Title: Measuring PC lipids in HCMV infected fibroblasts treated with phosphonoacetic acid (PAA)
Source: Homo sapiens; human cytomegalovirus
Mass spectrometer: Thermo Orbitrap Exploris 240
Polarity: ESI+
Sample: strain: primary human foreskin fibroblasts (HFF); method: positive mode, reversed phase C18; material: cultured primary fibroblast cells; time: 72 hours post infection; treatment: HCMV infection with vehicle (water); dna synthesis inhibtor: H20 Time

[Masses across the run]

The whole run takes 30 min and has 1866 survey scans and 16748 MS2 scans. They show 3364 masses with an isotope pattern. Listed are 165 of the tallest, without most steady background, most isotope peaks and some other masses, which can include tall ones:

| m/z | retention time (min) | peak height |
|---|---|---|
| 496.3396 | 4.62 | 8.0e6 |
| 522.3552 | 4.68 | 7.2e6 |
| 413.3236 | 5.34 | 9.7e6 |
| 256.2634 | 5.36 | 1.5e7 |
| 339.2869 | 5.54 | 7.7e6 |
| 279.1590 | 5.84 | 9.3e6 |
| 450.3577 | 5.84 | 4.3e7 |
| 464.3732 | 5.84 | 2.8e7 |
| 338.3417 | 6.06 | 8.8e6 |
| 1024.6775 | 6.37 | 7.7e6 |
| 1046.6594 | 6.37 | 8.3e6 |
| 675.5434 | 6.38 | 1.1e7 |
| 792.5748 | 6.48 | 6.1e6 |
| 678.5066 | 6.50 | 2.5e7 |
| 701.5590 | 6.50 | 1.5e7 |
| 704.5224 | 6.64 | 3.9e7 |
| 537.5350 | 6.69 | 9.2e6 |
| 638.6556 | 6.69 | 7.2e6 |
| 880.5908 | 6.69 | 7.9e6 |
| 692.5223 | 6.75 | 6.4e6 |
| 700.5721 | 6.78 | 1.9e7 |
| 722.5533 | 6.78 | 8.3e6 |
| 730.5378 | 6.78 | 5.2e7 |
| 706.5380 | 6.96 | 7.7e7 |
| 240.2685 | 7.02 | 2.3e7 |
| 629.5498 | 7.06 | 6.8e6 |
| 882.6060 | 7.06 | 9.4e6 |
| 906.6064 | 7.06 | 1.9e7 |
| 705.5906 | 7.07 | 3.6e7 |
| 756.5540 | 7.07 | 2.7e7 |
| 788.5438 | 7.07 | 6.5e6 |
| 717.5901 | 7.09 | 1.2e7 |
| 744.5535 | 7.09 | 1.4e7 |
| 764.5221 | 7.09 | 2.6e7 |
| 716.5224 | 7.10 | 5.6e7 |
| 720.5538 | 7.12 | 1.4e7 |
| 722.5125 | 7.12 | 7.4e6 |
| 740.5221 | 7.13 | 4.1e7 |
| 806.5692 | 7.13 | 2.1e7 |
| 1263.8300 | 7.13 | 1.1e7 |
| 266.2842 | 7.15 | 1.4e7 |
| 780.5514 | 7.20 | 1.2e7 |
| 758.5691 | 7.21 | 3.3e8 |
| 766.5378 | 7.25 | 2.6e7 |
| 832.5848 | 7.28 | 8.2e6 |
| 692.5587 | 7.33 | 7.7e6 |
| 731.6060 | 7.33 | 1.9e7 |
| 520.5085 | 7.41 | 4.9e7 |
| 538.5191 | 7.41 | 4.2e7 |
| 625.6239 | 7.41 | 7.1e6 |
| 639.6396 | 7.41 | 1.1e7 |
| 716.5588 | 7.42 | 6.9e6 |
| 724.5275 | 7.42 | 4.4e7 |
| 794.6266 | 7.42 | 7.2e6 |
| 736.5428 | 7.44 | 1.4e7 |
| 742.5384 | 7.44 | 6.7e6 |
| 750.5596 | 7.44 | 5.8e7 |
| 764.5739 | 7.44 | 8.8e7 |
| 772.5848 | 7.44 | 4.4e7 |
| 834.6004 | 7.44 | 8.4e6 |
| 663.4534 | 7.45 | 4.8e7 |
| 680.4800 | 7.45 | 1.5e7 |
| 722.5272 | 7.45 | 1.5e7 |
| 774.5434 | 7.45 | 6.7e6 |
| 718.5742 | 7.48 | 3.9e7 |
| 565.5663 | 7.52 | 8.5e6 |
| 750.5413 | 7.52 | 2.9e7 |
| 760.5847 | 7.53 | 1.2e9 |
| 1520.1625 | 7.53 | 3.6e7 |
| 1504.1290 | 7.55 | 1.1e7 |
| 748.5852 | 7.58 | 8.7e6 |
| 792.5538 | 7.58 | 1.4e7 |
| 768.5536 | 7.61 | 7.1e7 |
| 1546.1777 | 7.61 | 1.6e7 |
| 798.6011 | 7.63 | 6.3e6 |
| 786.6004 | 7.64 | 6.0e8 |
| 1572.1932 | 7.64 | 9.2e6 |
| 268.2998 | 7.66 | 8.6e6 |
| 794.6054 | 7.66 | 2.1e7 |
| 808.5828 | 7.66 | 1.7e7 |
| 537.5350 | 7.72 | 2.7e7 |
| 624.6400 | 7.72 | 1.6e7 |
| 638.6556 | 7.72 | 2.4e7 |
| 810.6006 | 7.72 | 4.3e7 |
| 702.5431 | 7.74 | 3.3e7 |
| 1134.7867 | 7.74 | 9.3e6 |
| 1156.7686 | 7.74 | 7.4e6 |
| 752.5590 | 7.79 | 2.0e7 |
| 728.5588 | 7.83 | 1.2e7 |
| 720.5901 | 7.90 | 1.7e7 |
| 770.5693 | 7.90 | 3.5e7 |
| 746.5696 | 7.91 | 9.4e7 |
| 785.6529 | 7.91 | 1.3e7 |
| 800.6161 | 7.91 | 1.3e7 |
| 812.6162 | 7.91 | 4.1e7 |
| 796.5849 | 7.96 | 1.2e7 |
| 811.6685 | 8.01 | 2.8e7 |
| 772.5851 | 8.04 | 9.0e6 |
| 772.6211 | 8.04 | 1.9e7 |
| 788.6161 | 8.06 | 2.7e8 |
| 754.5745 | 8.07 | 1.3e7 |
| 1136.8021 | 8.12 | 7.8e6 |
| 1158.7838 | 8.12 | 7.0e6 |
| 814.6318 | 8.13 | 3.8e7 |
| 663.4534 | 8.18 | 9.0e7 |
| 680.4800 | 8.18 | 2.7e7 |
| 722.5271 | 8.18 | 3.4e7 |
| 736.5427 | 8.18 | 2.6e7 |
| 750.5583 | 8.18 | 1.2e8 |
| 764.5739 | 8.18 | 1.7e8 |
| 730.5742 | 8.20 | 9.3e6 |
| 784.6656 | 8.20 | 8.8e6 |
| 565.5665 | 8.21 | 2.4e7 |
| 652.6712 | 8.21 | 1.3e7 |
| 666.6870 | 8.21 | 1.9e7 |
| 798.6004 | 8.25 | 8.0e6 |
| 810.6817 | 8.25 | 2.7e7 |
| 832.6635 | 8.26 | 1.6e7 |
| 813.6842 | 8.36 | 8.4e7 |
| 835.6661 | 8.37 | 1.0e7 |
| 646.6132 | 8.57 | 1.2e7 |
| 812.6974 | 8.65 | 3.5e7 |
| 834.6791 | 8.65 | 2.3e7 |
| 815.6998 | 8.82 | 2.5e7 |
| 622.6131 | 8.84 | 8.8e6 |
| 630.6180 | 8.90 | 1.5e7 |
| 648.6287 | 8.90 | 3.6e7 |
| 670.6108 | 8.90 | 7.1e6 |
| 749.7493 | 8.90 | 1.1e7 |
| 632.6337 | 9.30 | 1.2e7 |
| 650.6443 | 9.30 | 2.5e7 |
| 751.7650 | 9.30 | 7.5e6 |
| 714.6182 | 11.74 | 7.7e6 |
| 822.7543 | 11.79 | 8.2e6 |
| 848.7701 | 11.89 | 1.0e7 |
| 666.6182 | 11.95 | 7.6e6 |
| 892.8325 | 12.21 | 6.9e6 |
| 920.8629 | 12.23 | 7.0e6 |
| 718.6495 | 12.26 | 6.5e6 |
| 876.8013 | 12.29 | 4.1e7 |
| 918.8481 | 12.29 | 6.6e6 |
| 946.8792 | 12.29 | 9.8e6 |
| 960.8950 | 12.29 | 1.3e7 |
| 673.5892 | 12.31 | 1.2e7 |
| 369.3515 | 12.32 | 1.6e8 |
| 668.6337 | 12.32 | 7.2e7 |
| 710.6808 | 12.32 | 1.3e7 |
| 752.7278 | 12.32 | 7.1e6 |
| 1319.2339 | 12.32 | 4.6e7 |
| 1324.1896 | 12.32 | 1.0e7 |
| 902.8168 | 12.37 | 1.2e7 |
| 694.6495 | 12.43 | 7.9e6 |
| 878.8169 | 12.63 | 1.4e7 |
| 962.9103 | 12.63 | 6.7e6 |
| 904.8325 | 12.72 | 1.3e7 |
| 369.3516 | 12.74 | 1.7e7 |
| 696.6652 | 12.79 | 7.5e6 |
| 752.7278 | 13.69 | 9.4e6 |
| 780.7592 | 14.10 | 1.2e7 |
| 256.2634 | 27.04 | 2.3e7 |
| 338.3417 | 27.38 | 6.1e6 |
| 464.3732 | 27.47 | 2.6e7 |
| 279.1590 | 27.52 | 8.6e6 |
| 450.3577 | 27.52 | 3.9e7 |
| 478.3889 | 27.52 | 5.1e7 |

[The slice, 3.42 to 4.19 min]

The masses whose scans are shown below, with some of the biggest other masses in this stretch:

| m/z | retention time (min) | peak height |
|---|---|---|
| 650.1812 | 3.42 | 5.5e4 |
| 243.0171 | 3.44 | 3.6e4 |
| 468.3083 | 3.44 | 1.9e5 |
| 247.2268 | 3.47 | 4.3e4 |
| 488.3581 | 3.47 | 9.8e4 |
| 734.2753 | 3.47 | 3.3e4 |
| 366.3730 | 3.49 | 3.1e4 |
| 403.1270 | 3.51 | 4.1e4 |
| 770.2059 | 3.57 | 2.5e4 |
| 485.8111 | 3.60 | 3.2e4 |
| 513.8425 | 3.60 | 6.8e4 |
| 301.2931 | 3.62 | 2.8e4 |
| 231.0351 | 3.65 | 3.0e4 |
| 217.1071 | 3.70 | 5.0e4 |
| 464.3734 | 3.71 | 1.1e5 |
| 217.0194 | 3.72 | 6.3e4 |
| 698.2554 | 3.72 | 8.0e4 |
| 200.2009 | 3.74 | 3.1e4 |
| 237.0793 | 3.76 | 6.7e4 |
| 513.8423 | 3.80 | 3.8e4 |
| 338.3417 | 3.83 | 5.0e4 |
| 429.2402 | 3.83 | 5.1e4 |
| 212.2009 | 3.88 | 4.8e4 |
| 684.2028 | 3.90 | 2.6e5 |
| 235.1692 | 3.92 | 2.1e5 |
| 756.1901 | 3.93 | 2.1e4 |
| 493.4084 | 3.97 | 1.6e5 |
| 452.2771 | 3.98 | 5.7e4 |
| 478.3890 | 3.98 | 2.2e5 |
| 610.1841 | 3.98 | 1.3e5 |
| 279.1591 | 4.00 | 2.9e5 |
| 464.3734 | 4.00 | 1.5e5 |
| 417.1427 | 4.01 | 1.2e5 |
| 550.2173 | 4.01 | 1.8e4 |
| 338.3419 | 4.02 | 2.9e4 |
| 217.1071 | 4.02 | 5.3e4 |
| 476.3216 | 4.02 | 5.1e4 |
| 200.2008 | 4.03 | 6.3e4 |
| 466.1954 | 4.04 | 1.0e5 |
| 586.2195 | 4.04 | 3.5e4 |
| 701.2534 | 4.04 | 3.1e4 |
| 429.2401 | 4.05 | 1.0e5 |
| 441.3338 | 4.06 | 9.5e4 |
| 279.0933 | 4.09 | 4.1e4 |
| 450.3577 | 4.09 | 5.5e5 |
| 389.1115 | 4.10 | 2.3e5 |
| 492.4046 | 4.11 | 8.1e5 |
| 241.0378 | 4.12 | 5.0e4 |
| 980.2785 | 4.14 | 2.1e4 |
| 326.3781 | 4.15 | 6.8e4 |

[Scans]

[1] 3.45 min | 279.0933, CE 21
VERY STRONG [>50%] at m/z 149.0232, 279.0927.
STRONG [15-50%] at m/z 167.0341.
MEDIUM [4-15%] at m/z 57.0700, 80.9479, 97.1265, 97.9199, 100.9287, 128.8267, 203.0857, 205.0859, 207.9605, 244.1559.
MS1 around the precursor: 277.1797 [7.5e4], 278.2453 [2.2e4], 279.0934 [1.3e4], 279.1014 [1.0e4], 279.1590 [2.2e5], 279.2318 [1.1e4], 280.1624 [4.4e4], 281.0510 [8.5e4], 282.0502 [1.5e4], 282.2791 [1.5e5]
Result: Tentative composition C18H16OP+. The call may need more than this one scan. Some main peaks are unassigned, so the spectrum may be mixed. The spectrum may be mixed.

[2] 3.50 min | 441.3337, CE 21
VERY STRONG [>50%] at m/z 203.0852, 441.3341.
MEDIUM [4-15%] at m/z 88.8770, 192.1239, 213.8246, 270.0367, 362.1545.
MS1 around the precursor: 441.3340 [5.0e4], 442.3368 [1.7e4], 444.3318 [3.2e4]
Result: Unassigned.

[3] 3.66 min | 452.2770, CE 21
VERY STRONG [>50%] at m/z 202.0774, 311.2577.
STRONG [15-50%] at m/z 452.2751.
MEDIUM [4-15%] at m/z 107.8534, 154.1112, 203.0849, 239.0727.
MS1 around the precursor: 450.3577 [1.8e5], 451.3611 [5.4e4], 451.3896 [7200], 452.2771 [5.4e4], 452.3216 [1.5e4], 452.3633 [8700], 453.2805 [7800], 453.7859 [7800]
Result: lysophosphatidylethanolamine; LPE 16:1; C21H42NO7P; [M+H]+. Double-bond position and branching are not determined.
Peak assignments: 452.2751 C21H43NO7P+ (precursor) | 311.2577 C19H35O3+ | 203.0849 C16H11+

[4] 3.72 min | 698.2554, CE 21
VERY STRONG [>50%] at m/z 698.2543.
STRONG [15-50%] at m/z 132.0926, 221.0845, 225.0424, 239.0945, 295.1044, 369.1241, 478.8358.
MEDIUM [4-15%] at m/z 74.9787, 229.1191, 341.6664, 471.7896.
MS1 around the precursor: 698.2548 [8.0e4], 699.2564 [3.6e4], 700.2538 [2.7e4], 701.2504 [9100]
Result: Likely siloxane background ion. This scan alone may not settle the call.

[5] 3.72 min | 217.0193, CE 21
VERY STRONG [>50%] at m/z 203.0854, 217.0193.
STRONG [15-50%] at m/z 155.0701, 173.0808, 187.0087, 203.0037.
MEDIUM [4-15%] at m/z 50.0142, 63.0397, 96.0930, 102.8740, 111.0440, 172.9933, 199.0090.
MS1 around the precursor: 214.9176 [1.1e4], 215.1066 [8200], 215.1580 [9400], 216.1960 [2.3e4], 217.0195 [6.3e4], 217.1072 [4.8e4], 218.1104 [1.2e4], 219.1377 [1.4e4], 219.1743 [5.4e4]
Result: Mass differences fit H2O to 199.0090, CH2O to 187.0087.

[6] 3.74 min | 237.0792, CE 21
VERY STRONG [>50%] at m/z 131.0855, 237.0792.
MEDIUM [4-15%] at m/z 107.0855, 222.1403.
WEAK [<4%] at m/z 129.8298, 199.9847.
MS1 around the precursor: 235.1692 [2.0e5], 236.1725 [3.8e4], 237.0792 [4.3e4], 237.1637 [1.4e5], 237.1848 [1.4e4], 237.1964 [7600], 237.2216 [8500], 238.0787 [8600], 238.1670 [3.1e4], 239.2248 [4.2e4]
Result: Tentative formulas, best first: C12H14ClN2O+, score 0.25. The spectrum may be mixed.

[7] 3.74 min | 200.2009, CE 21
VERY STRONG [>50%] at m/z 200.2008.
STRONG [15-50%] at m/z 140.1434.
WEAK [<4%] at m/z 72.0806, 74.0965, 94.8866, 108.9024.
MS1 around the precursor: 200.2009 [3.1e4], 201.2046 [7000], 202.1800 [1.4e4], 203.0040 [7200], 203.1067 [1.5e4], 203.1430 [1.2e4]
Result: Likely formula C12H25NO ([M+H]+, ion C12H26NO+).
Peak assignments: 200.2008 C12H26NO+ (precursor) | 140.1434 C9H18N+ (C3H8O lost) | 74.0965 C4H12N+ | 72.0806 C4H10N+

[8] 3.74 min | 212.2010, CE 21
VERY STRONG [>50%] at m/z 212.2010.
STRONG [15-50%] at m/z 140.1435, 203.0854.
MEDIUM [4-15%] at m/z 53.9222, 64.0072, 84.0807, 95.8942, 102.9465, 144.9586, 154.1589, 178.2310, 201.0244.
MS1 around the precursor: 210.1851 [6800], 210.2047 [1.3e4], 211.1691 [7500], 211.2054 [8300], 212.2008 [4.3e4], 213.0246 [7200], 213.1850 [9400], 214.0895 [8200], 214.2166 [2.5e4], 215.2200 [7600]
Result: Tentative composition C13H26NO+.

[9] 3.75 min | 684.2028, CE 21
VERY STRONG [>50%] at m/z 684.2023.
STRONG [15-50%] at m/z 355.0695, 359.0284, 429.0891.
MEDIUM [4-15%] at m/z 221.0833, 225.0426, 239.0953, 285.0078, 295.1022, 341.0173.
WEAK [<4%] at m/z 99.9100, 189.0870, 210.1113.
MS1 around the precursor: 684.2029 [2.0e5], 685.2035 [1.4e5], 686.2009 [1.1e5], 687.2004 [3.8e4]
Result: Likely siloxane background ion.

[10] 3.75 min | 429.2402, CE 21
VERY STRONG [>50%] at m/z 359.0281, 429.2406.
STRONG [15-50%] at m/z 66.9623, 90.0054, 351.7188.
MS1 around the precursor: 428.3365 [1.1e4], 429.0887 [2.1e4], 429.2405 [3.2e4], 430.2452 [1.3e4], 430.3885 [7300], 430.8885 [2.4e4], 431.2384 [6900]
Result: Likely siloxane background ion. This scan alone may not settle the call.

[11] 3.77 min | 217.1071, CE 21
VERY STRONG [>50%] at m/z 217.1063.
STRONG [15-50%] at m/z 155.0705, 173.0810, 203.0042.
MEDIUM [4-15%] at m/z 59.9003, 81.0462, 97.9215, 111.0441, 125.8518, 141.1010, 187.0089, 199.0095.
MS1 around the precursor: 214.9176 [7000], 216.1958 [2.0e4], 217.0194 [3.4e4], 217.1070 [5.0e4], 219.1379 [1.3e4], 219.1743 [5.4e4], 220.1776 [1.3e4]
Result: Tentative composition C10H17O5+. The call may need more than this one scan.

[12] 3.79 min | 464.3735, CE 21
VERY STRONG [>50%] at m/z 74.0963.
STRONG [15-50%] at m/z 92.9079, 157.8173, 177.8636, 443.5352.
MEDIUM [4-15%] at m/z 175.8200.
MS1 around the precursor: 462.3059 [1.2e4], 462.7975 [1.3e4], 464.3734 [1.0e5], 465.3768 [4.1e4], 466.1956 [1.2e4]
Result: Tentative composition C28H50NO4+.
Peak assignments: 74.0963 C4H12N+

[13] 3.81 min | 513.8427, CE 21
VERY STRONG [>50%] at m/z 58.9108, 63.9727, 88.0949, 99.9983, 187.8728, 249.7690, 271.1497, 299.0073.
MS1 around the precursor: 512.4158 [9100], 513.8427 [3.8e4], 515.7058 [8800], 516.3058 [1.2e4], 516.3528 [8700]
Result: Likely inorganic or metal-containing ion. This scan alone may not settle the call.

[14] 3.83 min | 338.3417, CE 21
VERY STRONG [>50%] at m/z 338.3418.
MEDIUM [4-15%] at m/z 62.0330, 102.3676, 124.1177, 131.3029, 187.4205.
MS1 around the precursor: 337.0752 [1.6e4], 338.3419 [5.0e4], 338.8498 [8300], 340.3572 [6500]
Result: Tentative composition C22H44NO+. This scan alone may not settle the call.

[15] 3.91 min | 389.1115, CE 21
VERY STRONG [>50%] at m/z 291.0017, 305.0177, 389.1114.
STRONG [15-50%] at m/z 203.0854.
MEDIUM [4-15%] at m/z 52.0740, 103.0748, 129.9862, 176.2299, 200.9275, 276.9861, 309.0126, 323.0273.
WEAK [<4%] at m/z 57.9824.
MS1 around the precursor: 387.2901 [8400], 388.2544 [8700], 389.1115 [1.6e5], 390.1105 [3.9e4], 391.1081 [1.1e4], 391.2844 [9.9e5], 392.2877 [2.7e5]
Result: Likely metal adduct ion.

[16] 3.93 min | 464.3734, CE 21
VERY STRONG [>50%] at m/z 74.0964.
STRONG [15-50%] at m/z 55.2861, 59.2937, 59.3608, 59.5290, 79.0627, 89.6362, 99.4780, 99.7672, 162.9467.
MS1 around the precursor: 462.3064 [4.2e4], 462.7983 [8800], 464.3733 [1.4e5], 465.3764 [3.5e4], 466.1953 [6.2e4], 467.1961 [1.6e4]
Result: Tentative composition C28H50NO4+. Some main peaks are unassigned, so the spectrum may be mixed.

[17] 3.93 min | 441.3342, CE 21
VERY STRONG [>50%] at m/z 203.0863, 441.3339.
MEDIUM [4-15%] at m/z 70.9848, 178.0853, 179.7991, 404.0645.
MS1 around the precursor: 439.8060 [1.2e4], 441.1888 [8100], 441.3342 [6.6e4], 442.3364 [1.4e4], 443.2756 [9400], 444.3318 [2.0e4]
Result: Tentative formulas, best first: C23H46N4O2P+, score 0.18.

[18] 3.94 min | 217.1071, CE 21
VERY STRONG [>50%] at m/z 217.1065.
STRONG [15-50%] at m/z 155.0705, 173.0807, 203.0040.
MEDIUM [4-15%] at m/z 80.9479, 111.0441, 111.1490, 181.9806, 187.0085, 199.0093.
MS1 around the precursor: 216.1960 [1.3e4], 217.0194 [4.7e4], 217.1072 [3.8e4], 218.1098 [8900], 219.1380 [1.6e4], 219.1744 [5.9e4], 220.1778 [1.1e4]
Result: Tentative composition C10H17O5+. This scan alone may not settle the call. The spectrum may be mixed.

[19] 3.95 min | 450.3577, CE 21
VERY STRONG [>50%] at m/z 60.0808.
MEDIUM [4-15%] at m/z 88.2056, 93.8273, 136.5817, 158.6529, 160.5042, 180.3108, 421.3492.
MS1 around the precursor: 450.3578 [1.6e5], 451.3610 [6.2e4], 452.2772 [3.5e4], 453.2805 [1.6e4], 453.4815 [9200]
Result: Tentative composition C27H48NO4+. This scan alone may not settle the call.
Peak assignments: 60.0808 C3H10N+

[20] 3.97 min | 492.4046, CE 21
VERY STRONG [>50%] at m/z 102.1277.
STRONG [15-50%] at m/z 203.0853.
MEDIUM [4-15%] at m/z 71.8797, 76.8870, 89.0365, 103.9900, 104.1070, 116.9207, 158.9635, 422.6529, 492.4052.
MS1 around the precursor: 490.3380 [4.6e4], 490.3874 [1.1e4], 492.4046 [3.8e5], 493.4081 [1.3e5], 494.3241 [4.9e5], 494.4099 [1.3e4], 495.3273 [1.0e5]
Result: [M+H]+ of C30H53NO4; a weak lead is CCCCCCNC(=O)CCC(C)C1CCC2C3C(O)CC4CC(O)CCC4(C)C3CC(O)C12C or something close to it.
Peak assignments: 492.4052 C30H54NO4+ (precursor) | 104.1070 C5H14NO+ | 102.1277 C6H16N+
Ranked candidates for C30H53NO4 [M+H]+: CCCCCCNC(=O)CCC(C)C1CCC2C3C(O)CC4CC(O)CCC4(C)C3CC(O)C12C: 0.24 | CCCCCCNC(=O)CCC(C)C1CCC2C3C(O)C(O)C4CC(O)CCC4(C)C3CCC12C (in silico): 0.07 | something else: 0.69

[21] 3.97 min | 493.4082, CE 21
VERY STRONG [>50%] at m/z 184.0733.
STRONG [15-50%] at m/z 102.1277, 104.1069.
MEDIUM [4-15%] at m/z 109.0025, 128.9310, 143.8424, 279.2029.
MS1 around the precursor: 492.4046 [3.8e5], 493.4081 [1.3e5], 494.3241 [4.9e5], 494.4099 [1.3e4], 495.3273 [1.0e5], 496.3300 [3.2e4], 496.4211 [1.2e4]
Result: No confident match or formula.

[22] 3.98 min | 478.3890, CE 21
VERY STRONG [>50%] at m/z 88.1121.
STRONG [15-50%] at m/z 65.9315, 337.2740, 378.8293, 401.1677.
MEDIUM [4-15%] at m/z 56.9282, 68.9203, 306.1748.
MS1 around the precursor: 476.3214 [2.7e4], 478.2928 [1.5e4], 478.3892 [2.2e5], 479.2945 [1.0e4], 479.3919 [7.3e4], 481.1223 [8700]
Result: Tentative composition C29H52NO4+.
Peak assignments: 337.2740 C21H37O3+ | 88.1121 C5H14N+

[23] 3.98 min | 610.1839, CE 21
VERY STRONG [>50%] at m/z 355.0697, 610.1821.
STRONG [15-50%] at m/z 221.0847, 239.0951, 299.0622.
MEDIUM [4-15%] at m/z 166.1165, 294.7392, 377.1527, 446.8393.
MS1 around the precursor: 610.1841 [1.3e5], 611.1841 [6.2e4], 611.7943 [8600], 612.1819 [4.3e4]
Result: Likely siloxane background ion.

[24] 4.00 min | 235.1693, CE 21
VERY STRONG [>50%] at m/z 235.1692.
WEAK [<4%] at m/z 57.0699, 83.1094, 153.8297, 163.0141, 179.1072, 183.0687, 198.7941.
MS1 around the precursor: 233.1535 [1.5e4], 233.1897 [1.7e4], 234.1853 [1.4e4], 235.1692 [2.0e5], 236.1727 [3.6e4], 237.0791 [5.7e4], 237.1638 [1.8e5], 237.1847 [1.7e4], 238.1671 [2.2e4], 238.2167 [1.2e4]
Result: [M+H]+ of C15H22O2; a weak lead is 3,5-Ditert-butyl-4-hydroxybenzaldehyde, CC(C)(C)c1cc(C=O)cc(C(C)(C)C)c1O or something close to it.

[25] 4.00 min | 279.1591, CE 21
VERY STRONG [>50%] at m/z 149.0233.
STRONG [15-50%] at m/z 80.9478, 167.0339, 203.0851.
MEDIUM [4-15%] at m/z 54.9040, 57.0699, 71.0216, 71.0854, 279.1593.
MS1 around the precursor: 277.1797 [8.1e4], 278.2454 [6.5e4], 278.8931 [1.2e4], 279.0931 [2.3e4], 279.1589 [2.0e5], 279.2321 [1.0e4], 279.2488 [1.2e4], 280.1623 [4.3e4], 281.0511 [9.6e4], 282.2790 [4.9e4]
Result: [M+H]+ of C16H22O4; best candidate, uncertain: MEHP, CCCCC(CC)COC(=O)c1ccccc1C(=O)O.
Peak assignments: 279.1593 C16H23O4+ (precursor) | 167.0339 C8H7O4+ | 149.0233 C8H5O3+ | 71.0854 C5H11+ | 57.0699 C4H9+
Ranked candidates for C16H22O4 [M+H]+: MEHP, CCCCC(CC)COC(=O)c1ccccc1C(=O)O: 0.63 | Octyl hydrogen phthalate, CCCCCCCCOC(=O)c1ccccc1C(=O)O: 0.04 | something else: 0.33

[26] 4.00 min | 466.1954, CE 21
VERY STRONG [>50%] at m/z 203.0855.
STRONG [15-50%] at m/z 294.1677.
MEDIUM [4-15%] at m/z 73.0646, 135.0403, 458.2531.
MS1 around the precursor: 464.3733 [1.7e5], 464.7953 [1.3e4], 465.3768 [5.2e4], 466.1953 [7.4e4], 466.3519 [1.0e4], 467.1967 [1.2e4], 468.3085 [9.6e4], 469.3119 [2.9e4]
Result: Tentative formulas, best first: C18H33N3O9P+, score 0.28.

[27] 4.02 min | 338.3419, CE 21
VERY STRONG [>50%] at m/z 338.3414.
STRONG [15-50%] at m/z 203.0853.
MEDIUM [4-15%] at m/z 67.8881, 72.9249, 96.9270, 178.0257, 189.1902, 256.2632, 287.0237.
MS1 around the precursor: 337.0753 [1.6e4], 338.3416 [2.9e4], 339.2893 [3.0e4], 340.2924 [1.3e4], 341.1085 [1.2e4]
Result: Tentative composition C22H44NO+. This scan alone may not settle the call.

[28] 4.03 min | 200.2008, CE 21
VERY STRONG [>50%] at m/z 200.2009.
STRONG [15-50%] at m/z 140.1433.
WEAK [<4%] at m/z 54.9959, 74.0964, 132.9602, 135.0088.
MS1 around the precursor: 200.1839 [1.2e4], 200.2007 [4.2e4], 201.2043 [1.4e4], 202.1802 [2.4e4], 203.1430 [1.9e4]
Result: No confident match or formula.

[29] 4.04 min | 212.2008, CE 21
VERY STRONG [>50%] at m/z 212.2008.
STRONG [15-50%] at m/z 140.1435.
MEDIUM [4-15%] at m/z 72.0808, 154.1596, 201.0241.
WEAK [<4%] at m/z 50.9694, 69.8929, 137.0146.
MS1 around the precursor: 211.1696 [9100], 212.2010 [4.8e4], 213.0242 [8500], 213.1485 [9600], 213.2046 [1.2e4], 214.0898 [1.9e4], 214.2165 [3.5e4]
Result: Likely formula C13H25NO ([M+H]+, ion C13H26NO+).
Peak assignments: 212.2008 C13H26NO+ (precursor) | 154.1596 C10H20N+ (C3H6O lost) | 140.1435 C9H18N+ (C4H8O lost) | 72.0808 C4H10N+

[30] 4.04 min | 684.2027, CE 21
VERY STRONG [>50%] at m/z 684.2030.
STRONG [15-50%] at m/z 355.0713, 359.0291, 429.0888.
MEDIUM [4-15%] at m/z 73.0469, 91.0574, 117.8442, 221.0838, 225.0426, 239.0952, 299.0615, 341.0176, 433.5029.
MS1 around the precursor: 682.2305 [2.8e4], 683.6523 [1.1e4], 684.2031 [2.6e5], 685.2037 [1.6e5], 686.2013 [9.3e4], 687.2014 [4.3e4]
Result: Likely siloxane background ion.

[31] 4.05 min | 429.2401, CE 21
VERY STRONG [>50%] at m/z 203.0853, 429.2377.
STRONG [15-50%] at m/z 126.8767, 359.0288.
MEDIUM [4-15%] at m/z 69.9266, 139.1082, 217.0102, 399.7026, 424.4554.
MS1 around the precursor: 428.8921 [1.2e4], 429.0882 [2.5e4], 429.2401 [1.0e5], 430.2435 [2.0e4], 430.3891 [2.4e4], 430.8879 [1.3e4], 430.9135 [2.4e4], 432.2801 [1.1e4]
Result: Likely siloxane background ion. This scan alone may not settle the call.

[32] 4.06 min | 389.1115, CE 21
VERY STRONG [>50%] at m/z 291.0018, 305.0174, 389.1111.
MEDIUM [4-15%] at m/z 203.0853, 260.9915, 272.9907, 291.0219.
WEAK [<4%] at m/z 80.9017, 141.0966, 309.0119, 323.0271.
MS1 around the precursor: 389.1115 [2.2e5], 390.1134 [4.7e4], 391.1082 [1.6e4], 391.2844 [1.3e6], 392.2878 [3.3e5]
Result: Likely metal adduct ion.

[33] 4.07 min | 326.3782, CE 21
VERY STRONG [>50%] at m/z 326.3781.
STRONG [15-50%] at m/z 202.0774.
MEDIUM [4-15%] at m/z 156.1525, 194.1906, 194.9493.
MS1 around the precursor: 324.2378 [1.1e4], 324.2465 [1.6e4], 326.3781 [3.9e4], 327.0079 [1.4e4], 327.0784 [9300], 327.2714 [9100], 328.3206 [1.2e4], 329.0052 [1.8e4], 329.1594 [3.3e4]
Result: Tentative composition C22H48N+.

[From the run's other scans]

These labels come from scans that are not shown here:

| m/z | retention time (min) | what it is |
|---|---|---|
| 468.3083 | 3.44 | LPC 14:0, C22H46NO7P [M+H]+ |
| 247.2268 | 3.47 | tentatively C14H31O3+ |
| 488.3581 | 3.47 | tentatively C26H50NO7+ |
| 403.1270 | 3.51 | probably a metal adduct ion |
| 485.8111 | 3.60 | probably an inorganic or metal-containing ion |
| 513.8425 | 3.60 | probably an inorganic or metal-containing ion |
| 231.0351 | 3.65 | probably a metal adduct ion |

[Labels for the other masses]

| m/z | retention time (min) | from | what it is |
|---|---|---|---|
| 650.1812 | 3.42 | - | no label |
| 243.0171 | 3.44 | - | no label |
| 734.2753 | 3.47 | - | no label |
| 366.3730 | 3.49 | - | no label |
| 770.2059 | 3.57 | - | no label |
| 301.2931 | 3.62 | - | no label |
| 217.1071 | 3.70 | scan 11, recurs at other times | tentatively C10H17O5+ (perhaps background, or a peak's tail) |
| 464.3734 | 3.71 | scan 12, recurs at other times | tentatively C28H50NO4+ (perhaps background, or a peak's tail) |
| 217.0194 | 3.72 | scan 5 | no label |
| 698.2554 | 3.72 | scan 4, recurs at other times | probably a siloxane background ion (perhaps background, or a peak's tail) |
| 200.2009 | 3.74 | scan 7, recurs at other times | probably C12H25NO [M+H]+ (perhaps background, or a peak's tail) |
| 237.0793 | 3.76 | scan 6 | no label |
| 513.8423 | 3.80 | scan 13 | probably an inorganic or metal-containing ion |
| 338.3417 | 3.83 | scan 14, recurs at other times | tentatively C22H44NO+ (perhaps background, or a peak's tail) |
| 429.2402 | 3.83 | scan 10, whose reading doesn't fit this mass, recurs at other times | no label (perhaps background, or a peak's tail) |
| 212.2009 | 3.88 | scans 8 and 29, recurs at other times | probably C13H25NO [M+H]+ (perhaps background, or a peak's tail) |
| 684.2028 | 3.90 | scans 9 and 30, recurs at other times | probably a siloxane background ion (perhaps background, or a peak's tail) |
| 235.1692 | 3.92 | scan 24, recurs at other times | tentatively 3,5-Ditert-butyl-4-hydroxybenzaldehyde or an isomer, C15H22O2 [M+H]+, usually a lab contaminant (perhaps background, or a peak's tail) |
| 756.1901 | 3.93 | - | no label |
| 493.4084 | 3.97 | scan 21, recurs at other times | no label (perhaps background, or a peak's tail) |
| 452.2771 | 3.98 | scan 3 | LPE 16:1, C21H42NO7P [M+H]+ |
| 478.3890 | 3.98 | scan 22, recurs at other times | tentatively C29H52NO4+ (perhaps background, or a peak's tail) |
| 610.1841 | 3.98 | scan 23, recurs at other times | probably a siloxane background ion (perhaps background, or a peak's tail) |
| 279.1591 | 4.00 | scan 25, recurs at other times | tentatively MEHP, C16H22O4 [M+H]+, usually a lab contaminant (perhaps background, or a peak's tail) |
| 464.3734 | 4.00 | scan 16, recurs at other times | tentatively C28H50NO4+ (the spectrum may be mixed) (perhaps background, or a peak's tail) |
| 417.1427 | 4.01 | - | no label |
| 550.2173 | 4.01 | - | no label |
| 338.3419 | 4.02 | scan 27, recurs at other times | tentatively C22H44NO+ (perhaps background, or a peak's tail) |
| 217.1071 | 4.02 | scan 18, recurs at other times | tentatively C10H17O5+ (the spectrum may be mixed) (perhaps background, or a peak's tail) |
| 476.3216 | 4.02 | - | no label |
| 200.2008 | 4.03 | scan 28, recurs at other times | no label (perhaps background, or a peak's tail) |
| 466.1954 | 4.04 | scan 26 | no label |
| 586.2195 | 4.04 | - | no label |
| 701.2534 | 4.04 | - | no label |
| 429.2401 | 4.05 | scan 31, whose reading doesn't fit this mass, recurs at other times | no label (perhaps background, or a peak's tail) |
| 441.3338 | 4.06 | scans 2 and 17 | no label |
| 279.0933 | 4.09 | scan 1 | tentatively C18H16OP+ (the spectrum may be mixed) |
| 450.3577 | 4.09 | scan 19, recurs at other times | tentatively C27H48NO4+ (perhaps background, or a peak's tail) |
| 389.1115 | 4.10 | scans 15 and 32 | probably a metal adduct ion |
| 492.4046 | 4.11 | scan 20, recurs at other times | tentatively CCCCCCNC(=O)CCC(C)C1CCC2C3C(O)CC4CC(O)CCC4(C)C3CC(O)C12C or an isomer, C30H53NO4 [M+H]+ (perhaps background, or a peak's tail) |
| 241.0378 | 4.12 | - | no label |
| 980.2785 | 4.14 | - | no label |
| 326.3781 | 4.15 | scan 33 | tentatively C22H48N+ |